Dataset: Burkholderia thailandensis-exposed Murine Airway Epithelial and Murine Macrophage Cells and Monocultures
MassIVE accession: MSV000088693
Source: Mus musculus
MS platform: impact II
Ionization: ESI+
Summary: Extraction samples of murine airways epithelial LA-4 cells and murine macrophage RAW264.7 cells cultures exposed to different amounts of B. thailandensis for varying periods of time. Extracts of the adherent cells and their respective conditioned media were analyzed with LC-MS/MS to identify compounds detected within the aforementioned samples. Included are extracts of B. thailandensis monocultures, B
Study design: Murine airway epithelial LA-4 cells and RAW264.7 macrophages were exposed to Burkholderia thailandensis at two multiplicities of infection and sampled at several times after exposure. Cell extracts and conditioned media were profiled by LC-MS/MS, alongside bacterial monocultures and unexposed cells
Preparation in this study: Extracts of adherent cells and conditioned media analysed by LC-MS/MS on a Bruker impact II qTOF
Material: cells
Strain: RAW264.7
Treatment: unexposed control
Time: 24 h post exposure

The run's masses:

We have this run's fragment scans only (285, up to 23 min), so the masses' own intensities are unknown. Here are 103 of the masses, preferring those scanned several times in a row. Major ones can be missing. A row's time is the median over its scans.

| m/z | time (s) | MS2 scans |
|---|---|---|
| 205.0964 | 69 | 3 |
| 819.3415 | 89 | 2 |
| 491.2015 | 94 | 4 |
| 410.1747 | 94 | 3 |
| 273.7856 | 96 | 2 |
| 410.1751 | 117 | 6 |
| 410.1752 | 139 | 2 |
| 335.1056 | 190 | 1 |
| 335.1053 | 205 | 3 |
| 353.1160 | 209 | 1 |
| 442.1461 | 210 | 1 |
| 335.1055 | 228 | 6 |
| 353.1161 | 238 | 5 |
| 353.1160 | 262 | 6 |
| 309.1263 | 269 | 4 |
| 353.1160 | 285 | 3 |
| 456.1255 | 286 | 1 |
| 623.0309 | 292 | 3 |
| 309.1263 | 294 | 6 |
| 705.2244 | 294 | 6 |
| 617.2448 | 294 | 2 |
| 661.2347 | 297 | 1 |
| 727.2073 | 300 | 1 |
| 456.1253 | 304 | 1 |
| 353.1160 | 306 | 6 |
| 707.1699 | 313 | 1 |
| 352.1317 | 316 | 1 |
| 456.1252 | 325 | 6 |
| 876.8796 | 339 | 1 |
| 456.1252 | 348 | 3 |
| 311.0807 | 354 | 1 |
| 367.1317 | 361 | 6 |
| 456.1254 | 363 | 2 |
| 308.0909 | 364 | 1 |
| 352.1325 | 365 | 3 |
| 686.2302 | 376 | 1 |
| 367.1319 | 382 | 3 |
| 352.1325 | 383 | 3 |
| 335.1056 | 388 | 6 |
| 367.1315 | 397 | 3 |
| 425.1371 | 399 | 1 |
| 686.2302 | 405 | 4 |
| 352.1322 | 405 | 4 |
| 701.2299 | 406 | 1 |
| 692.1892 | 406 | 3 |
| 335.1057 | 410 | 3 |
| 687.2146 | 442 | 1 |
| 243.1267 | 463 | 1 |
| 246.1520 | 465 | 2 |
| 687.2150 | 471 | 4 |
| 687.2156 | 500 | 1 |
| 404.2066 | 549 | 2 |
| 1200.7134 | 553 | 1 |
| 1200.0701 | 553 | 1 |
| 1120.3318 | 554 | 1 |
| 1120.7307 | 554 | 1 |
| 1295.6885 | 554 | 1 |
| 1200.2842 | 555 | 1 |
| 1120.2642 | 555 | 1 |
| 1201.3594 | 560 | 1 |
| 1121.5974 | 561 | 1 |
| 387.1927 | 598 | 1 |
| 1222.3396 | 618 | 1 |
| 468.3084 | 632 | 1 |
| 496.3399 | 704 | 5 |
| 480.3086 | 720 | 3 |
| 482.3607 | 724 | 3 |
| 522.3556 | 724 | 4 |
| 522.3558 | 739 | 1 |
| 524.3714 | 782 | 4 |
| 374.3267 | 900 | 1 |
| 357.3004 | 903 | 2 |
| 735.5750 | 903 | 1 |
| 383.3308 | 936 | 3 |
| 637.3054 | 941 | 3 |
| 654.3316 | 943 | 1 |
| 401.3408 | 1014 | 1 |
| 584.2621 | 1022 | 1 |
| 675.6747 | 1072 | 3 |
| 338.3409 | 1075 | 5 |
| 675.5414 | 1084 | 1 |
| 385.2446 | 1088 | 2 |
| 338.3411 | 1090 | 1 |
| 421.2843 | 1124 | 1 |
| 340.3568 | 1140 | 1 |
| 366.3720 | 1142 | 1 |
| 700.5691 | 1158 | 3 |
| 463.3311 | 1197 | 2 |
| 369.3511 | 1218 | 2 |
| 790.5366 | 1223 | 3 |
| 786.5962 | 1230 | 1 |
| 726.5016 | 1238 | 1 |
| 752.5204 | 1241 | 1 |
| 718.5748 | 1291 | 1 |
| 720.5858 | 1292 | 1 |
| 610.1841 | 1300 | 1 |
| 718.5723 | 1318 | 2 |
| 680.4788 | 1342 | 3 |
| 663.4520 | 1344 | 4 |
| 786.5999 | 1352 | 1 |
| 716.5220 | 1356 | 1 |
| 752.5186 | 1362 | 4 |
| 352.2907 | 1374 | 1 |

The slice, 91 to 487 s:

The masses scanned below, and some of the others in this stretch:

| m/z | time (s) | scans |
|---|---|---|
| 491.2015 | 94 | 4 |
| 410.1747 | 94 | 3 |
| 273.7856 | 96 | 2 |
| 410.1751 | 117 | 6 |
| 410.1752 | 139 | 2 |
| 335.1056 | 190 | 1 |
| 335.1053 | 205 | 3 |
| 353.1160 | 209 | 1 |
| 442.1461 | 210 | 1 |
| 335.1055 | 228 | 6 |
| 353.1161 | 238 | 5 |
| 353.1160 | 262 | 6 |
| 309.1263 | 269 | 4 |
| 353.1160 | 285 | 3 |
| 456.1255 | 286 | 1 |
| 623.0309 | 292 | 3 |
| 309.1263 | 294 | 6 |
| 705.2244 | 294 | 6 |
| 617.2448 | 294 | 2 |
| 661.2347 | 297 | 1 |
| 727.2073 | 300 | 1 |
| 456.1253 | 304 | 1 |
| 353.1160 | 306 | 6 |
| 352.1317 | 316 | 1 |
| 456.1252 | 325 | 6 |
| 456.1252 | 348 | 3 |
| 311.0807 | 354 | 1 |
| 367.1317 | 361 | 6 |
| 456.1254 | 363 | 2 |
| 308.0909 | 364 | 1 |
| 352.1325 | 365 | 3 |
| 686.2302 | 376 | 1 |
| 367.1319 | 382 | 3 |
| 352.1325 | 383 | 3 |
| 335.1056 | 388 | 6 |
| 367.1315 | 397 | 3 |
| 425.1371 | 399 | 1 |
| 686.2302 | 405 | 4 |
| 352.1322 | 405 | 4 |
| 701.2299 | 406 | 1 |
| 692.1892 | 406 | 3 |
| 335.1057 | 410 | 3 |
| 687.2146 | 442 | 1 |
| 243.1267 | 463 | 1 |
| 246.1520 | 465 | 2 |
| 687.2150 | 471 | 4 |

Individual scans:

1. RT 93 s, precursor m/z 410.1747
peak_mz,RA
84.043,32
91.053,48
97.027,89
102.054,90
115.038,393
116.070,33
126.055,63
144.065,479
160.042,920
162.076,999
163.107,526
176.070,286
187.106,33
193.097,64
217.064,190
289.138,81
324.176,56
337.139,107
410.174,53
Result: Probably not a sample metabolite as such: magnesium adduct ion, MgC17H31O8Na+.

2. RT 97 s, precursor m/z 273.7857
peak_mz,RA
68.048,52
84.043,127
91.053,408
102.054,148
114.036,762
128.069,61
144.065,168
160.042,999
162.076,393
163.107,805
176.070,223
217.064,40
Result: No confident formula. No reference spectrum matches.

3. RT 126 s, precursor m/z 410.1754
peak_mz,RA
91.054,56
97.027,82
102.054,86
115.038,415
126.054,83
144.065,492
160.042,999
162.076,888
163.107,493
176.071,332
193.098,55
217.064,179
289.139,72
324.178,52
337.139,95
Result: Probably not a sample metabolite as such: magnesium adduct ion, MgC17H31O8Na+.

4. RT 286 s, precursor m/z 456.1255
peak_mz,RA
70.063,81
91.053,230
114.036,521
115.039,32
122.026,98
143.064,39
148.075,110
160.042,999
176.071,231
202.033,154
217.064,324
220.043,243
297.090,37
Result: Tentatively benzylpenicilloyl-cysteine, CC1(C)SC(C(NC(=O)Cc2ccccc2)C(=O)NC(CS)C(=O)O)NC1C(=O)O or a related isomer (C19H25N3O6S2, [M+H]+).
Peaks: 220.043 = C11H10NO2S+; 176.071 = C10H10NO2+; 160.042 = C6H10NO2S+; 148.075 = C9H10NO+; 122.026 = C3H8NO2S+; 114.036 = C5H8NS+; 91.053 = C7H7+; 70.063 = C4H8N+

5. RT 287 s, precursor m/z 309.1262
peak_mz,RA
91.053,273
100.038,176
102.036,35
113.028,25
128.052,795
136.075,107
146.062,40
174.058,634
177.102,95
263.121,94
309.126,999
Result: [M+H]+ of C15H20N2O3S, probably benzylpenilloic acid, CC1(C)SC(CNC(=O)Cc2ccccc2)NC1C(=O)O.
Chance of each structure for C15H20N2O3S [M+H]+: benzylpenilloic acid, CC1(C)SC(CNC(=O)Cc2ccccc2)NC1C(=O)O, p=79%; something else, p=21%
Peaks: 309.126 = precursor; 263.121 = C14H19N2OS+ loss of CH2O2; 177.102 = C10H13N2O+; 174.058 = C7H12NO2S+; 146.062 = C6H12NOS+; 136.075 = C8H10NO+; 128.052 = C6H10NS+; 102.036 = C4H8NS+; 100.038 = C4H6NO2+; 91.053 = C7H7+ benzyl/tropylium

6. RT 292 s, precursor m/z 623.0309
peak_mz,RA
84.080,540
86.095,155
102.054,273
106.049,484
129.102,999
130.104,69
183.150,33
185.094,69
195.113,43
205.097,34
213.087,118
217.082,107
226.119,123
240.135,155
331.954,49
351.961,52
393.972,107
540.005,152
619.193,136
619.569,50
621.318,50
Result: Fragments with one fitting formula: 106.049 C3H8NO3+, 102.054 C4H8NO2+, 86.095 C5H12N+, 84.080 C5H10N+. Often a marker: 86.095 (leucine or isoleucine immonium), 84.080 (lysine or pipecolate immonium); isomers are possible. No confident formula. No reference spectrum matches.

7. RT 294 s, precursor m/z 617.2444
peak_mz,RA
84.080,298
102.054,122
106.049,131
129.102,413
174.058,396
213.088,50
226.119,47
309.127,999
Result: Comes out with scan 5, and the two masses fit one molecule, C15H20N2O3S, as [M+H]+ there and [2M+H]+ here. The ion is then C30H41N4O6S2+.
Peaks: 174.058 = C7H12NO2S+; 129.102 = C6H13N2O+; 106.049 = C3H8NO3+; 102.054 = C4H8NO2+; 84.080 = C5H10N+

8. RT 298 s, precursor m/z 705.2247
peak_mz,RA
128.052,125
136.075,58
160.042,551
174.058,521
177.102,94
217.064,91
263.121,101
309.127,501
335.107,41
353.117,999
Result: Tentative composition C32H41N4O10S2+.
Peaks: 177.102 = C10H13N2O+; 174.058 = C7H12NO2S+; 160.042 = C6H10NO2S+; 136.075 = C8H10NO+; 128.052 = C6H10NS+

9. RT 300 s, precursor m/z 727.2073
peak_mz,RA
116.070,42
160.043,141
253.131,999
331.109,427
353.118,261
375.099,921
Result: Tentatively Benzylpenicilloic acid, CC1(C)SC(C(NC(=O)Cc2ccccc2)C(=O)O)NC1C(=O)O (C16H20N2O5S, [2M+Na]+). Another ion of the same compound would help confirm this.
Peaks: 160.043 = C6H10NO2S+; 116.070 = C5H10NO2+

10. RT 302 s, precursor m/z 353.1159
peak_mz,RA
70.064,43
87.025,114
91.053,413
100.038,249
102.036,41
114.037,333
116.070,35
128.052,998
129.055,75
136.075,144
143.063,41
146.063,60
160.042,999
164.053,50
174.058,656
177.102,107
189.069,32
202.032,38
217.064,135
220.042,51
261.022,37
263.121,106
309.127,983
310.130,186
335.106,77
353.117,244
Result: [M+H]+ of C16H20N2O5S, probably Benzylpenicilloic acid, CC1(C)SC(C(NC(=O)Cc2ccccc2)C(=O)O)NC1C(=O)O. Likely class: Carboxylic acids and derivatives.
Chance of each structure for C16H20N2O5S [M+H]+: Benzylpenicilloic acid, CC1(C)SC(C(NC(=O)Cc2ccccc2)C(=O)O)NC1C(=O)O, p=70%; CC1(C)C(C(=O)O)N2C(=O)C(NC(=O)Cc3ccccc3)C2[SH]1O, p=7%; something else, p=23%
Peaks: 353.117 = precursor; 335.106 = C16H19N2O4S+ loss of H2O; 309.127 = C15H21N2O3S+ loss of CO2; 263.121 = C14H19N2OS+ loss of C2H2O4; 220.042 = C11H10NO2S+; 217.064 = C8H13N2O3S+; 177.102 = C10H13N2O+; 174.058 = C7H12NO2S+; 164.053 = C9H10NS+; 160.042 = C6H10NO2S+; 146.063 = C6H12NOS+; 143.063 = C6H11N2S+; 136.075 = C8H10NO+; 128.052 = C6H10NS+; 114.037 = C5H8NS+; 102.036 = C4H8NS+; 100.038 = C4H6NO2+; 91.053 = C7H7+ benzyl/tropylium; 87.025 = C4H7S+; 70.064 = C4H8N+

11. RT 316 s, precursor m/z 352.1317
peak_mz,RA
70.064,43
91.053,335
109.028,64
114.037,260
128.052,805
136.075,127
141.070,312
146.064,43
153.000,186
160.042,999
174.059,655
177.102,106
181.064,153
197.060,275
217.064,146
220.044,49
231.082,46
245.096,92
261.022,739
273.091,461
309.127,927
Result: Tentative composition C16H22N3O4S+. Another ion of the same compound would help confirm this.
Peaks: 309.127 = C15H21N2O3S+ loss of HNCO; 231.082 = C14H15OS+; 217.064 = C8H13N2O3S+; 197.060 = C13H9O2+; 177.102 = C10H13N2O+; 174.059 = C7H12NO2S+; 160.042 = C6H10NO2S+; 153.000 = C7H5O2S+; 146.064 = C6H12NOS+; 141.070 = C11H9+; 136.075 = C8H10NO+; 128.052 = C6H10NS+; 114.037 = C5H8NS+; 109.028 = C6H5O2+; 91.053 = C7H7+; 70.064 = C4H8N+

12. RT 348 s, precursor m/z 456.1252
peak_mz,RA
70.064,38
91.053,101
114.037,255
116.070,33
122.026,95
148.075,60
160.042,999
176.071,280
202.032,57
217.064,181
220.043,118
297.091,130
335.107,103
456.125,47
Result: Tentatively benzylpenicilloyl-cysteine, CC1(C)SC(C(NC(=O)Cc2ccccc2)C(=O)NC(CS)C(=O)O)NC1C(=O)O or a related isomer (C19H25N3O6S2, [M+H]+).
Peaks: 456.125 = precursor; 176.071 = C10H10NO2+; 160.042 = C6H10NO2S+; 148.075 = C9H10NO+; 122.026 = C3H8NO2S+; 114.037 = C5H8NS+; 91.053 = C7H7+

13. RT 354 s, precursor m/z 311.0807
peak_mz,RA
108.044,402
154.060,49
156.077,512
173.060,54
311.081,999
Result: [M+H]+ of C12H14N4O4S, probably Sulfadimethoxine, COc1cc(NS(=O)(=O)c2ccc(N)cc2)nc(OC)n1. Likely class: Benzene and substituted derivatives.
Chance of each structure for C12H14N4O4S [M+H]+: Sulfadimethoxine, COc1cc(NS(=O)(=O)c2ccc(N)cc2)nc(OC)n1, p=81%; Sulfadoxine, COc1ncnc(NS(=O)(=O)c2ccc(N)cc2)c1OC, p=10%; sulphamoprine, COc1cc(OC)nc(NS(=O)(=O)c2ccc(N)cc2)n1, p=6%; something else, p=3%
Peaks: 311.081 = precursor; 156.077 = C6H10N3O2+; 154.060 = C6H8N3O2+; 108.044 = C6H6NO+

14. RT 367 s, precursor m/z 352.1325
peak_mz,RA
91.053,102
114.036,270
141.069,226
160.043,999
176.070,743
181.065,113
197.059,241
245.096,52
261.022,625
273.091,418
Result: Tentatively Penicillin G, CC1(C)SC2C(NC(=O)Cc3ccccc3)C(=O)N2C1C(=O)O or a related isomer (C16H18N2O4S, [M+NH4]+).
Peaks: 181.065 = C13H9O+; 176.070 = C10H10NO2+; 160.043 = C6H10NO2S+; 141.069 = C11H9+; 114.036 = C5H8NS+; 91.053 = C7H7+

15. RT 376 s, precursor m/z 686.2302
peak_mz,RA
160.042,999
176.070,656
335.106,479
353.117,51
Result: Tentatively Penicillin G, CC1(C)SC2C(NC(=O)Cc3ccccc3)C(=O)N2C1C(=O)O or a related isomer (C16H18N2O4S, [2M+NH4]+). Another ion of the same compound would help confirm this.
Peaks: 176.070 = C10H10NO2+; 160.042 = C6H10NO2S+

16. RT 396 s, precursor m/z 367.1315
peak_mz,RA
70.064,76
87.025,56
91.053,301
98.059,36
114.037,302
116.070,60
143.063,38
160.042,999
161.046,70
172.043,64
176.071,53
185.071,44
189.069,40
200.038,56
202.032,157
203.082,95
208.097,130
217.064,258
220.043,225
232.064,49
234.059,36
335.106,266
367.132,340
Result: Tentative composition C17H23N2O5S+.
Peaks: 367.132 = precursor; 335.106 = C16H19N2O4S+ loss of CH4O; 232.064 = C9H14NO4S+; 220.043 = C11H10NO2S+; 208.097 = C11H14NO3+; 203.082 = C11H11N2O2+; 202.032 = C11H8NOS+; 200.038 = C8H10NO3S+; 185.071 = C11H9N2O+; 176.071 = C10H10NO2+; 172.043 = C7H10NO2S+; 160.042 = C6H10NO2S+; 116.070 = C5H10NO2+; 114.037 = C5H8NS+; 91.053 = C7H7+; 87.025 = C4H7S+; 70.064 = C4H8N+

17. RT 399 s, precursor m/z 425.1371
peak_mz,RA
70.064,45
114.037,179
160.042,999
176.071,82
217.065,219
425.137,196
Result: Likely formula C19H24N2O7S ([M+H]+, ion C19H25N2O7S+).
Chance of each structure for C19H24N2O7S [M+H]+: Furbucillin, CC(C)CC(OC(=O)c1ccco1)C(=O)NC1C(=O)N2C1SC(C)(C)C2C(=O)O, p=61%; something else, p=39%
Peaks: 425.137 = precursor; 217.065 = C16H9O+; 176.071 = C10H10NO2+; 160.042 = C6H10NO2S+; 114.037 = C5H8NS+; 70.064 = C4H8N+

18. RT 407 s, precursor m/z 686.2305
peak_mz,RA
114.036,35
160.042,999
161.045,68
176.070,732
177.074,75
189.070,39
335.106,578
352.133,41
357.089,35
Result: Tentatively Penicillin G, CC1(C)SC2C(NC(=O)Cc3ccccc3)C(=O)N2C1C(=O)O or a related isomer (C16H18N2O4S, [2M+NH4]+). Another ion of the same compound would help confirm this.
Peaks: 176.070 = C10H10NO2+; 160.042 = C6H10NO2S+

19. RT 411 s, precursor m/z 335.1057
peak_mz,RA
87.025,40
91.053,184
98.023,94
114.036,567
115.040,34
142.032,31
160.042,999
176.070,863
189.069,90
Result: Comes out with scan 18, and together they fit one molecule, C16H18N2O4S, as [2M+NH4]+ there and [M+H]+ here. Neutral formula C16H18N2O4S ([M+H]+); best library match Penicillin G, SMILES CC1(C)SC2C(NC(=O)Cc3ccccc3)C(=O)N2C1C(=O)O.
Peaks: 176.070 = C10H10NO2+; 160.042 = C6H10NO2S+; 142.032 = C6H8NOS+; 114.036 = C5H8NS+; 98.023 = C4H4NO2+; 91.053 = C7H7+ benzyl/tropylium; 87.025 = C4H7S+

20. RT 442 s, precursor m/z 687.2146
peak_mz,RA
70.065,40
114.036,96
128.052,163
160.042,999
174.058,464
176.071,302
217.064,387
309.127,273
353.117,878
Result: Tentatively CC1(C)SC(C(NC(=O)Cc2ccccc2)C(=O)N2C(C(NC(=O)Cc3ccccc3)C(=O)O)SC(C)(C)C2C(=O)O)NC1C(=O)O or a related isomer (C32H38N4O9S2, [M+H]+).
Peaks: 176.071 = C10H10NO2+; 174.058 = C7H12NO2S+; 160.042 = C6H10NO2S+; 128.052 = C6H10NS+; 114.036 = C5H8NS+

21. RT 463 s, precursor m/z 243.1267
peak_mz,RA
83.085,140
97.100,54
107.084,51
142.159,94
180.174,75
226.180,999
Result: Fragments with one fitting formula: 142.159 C9H20N+, 97.100 C7H13+, 83.085 C6H11+. No confident formula. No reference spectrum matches.

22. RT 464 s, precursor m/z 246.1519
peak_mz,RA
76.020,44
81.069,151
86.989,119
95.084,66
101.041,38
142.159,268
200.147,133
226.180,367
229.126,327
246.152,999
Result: Composition C12H24NO2S+; not identified further. Likely class: Carboxylic acids and derivatives.
Peaks: 246.152 = precursor; 229.126 = C12H21O2S+ loss of NH3; 200.147 = C11H22NS+ loss of CH2O2; 142.159 = C9H20N+; 101.041 = C5H9S+; 95.084 = C7H11+; 86.989 = C3H3OS+; 81.069 = C6H9+

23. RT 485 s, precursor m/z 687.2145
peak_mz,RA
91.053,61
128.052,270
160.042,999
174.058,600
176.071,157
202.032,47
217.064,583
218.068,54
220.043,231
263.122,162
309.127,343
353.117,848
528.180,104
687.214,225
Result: Tentatively CC1(C)SC(C(NC(=O)Cc2ccccc2)C(=O)N2C(C(NC(=O)Cc3ccccc3)C(=O)O)SC(C)(C)C2C(=O)O)NC1C(=O)O or a related isomer (C32H38N4O9S2, [M+H]+).
Peaks: 687.214 = precursor; 176.071 = C10H10NO2+; 174.058 = C7H12NO2S+; 160.042 = C6H10NO2S+; 128.052 = C6H10NS+; 91.053 = C7H7+

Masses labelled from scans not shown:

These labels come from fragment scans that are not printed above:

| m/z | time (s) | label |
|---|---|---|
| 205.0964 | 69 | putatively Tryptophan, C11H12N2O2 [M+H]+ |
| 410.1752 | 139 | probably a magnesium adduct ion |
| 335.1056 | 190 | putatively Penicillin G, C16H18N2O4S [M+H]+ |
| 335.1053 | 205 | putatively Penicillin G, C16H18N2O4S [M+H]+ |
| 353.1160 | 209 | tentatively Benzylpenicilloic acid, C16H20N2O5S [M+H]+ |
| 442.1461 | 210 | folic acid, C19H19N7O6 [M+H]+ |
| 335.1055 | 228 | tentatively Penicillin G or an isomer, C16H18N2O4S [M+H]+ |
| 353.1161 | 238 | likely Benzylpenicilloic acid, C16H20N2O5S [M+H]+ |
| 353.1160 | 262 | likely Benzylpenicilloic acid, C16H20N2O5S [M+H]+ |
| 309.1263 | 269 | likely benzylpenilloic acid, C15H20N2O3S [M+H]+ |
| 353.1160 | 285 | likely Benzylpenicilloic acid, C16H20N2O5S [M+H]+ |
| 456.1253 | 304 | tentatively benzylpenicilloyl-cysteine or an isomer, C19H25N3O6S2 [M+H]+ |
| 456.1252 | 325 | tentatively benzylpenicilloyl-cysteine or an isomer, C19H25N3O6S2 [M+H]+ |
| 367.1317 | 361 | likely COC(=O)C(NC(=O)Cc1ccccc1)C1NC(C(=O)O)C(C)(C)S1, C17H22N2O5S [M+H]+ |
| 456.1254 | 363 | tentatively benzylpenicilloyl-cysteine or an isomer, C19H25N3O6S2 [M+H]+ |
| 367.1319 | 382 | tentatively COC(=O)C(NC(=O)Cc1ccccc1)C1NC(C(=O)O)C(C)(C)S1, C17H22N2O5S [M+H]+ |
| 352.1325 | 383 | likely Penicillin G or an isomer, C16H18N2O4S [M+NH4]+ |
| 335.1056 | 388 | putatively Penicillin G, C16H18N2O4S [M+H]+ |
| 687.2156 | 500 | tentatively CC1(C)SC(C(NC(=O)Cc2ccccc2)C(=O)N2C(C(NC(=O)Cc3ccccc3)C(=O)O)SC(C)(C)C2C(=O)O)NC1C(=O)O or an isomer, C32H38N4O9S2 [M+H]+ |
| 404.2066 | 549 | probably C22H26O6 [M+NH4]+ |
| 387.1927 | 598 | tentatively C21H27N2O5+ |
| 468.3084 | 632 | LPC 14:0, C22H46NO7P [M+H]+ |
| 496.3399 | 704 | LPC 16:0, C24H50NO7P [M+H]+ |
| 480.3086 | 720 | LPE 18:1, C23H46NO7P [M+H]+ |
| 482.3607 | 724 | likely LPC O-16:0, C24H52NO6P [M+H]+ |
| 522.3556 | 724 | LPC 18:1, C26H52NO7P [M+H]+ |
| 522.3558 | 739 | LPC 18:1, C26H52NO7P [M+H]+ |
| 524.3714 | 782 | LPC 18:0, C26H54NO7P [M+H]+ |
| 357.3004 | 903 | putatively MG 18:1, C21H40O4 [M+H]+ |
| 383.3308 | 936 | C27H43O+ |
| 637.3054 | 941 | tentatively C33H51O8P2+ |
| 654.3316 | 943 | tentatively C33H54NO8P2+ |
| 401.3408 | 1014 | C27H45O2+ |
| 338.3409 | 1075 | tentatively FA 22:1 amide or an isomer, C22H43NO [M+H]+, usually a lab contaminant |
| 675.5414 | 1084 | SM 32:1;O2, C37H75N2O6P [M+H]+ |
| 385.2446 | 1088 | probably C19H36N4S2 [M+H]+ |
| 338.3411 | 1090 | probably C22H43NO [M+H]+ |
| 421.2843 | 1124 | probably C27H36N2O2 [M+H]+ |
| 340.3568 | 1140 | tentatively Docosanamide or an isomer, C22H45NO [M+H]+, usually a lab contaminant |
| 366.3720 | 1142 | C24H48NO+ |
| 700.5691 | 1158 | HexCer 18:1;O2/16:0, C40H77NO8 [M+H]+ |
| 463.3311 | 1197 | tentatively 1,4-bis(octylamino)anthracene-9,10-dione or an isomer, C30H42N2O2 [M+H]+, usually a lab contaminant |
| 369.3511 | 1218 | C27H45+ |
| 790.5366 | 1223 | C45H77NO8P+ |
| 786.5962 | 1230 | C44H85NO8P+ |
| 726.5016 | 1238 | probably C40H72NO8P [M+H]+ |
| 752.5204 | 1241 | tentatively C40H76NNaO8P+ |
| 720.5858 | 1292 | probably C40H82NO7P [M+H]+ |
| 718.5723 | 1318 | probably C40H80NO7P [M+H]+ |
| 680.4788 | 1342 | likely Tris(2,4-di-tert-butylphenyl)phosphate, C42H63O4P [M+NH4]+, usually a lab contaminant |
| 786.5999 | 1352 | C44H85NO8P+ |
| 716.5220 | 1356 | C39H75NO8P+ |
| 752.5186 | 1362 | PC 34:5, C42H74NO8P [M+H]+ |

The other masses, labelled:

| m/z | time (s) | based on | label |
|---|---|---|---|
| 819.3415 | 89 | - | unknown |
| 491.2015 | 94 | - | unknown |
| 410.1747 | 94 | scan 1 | probably a magnesium adduct ion |
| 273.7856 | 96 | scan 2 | unknown |
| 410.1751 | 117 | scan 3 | probably a magnesium adduct ion |
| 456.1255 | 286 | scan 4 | tentatively benzylpenicilloyl-cysteine or an isomer, C19H25N3O6S2 [M+H]+ |
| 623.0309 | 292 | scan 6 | unknown |
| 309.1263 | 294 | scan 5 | likely benzylpenilloic acid, C15H20N2O3S [M+H]+ |
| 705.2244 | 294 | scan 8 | tentatively C32H41N4O10S2+ |
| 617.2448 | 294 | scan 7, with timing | probably [2M+H]+ of the molecule that gives 309.1263 (likely benzylpenilloic acid) |
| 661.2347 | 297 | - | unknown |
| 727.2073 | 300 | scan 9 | tentatively Benzylpenicilloic acid, C16H20N2O5S [2M+Na]+ |
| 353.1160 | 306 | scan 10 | likely Benzylpenicilloic acid, C16H20N2O5S [M+H]+ |
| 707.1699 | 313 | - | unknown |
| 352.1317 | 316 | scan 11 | tentatively C16H22N3O4S+ |
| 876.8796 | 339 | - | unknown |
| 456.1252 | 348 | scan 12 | tentatively benzylpenicilloyl-cysteine or an isomer, C19H25N3O6S2 [M+H]+ |
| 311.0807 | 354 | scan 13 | likely Sulfadimethoxine, C12H14N4O4S [M+H]+, often an added standard |
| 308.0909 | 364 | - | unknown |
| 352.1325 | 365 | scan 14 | tentatively Penicillin G or an isomer, C16H18N2O4S [M+NH4]+ |
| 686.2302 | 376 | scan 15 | tentatively Penicillin G or an isomer, C16H18N2O4S [2M+NH4]+ |
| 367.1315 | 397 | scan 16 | tentatively C17H23N2O5S+ |
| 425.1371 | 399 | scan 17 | probably C19H24N2O7S [M+H]+ |
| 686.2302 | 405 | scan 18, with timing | probably [2M+NH4]+ of the molecule that gives 335.1057 (putatively Penicillin G) |
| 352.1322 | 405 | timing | probably [M+NH4]+ of the molecule that gives 335.1057 (putatively Penicillin G) |
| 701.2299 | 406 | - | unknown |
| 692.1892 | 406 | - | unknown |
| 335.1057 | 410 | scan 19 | putatively Penicillin G, C16H18N2O4S [M+H]+ |
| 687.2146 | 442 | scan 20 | tentatively CC1(C)SC(C(NC(=O)Cc2ccccc2)C(=O)N2C(C(NC(=O)Cc3ccccc3)C(=O)O)SC(C)(C)C2C(=O)O)NC1C(=O)O or an isomer, C32H38N4O9S2 [M+H]+ |
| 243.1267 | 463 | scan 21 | unknown |
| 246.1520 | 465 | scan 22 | C12H24NO2S+ |
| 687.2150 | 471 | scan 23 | tentatively CC1(C)SC(C(NC(=O)Cc2ccccc2)C(=O)N2C(C(NC(=O)Cc3ccccc3)C(=O)O)SC(C)(C)C2C(=O)O)NC1C(=O)O or an isomer, C32H38N4O9S2 [M+H]+ |
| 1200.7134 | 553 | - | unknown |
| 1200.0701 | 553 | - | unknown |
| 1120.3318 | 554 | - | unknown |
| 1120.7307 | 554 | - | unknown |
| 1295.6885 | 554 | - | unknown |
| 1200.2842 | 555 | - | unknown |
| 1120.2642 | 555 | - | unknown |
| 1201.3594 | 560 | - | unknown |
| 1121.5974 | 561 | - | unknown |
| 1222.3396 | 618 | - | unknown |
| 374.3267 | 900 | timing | probably [M+NH4]+ of the molecule that gives 357.3004 (putatively MG 18:1) |
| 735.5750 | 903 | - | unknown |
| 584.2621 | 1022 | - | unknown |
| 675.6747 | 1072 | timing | probably [2M+H]+ of the molecule that gives 338.3409 (tentatively FA 22:1 amide or an isomer), usually a lab contaminant |
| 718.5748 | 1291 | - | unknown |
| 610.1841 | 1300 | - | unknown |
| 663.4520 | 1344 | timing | probably [M+H]+ of the molecule that gives 680.4788 (likely Tris(2,4-di-tert-butylphenyl)phosphate), usually a lab contaminant |
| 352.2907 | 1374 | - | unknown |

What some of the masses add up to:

- At 294 s, 2 masses probably come from one molecule, likely benzylpenilloic acid (C15H20N2O3S): 309.1263 [M+H]+ and 617.2448 [2M+H]+.
- At 410 s, 3 masses probably come from one molecule, putatively Penicillin G (C16H18N2O4S): 335.1057 [M+H]+, 352.1322 [M+NH4]+ and 686.2302 [2M+NH4]+.
- At 903 s, 2 masses probably come from one molecule, putatively MG 18:1 (C21H40O4): 357.3004 [M+H]+ and 374.3267 [M+NH4]+.
- At 1075 s, 2 masses probably come from one molecule, tentatively FA 22:1 amide or an isomer (C22H43NO), usually a lab contaminant: 338.3409 [M+H]+ and 675.6747 [2M+H]+.
- At 1342 s, 2 masses probably come from one molecule, likely Tris(2,4-di-tert-butylphenyl)phosphate (C42H63O4P), usually a lab contaminant: 680.4788 [M+NH4]+ and 663.4520 [M+H]+.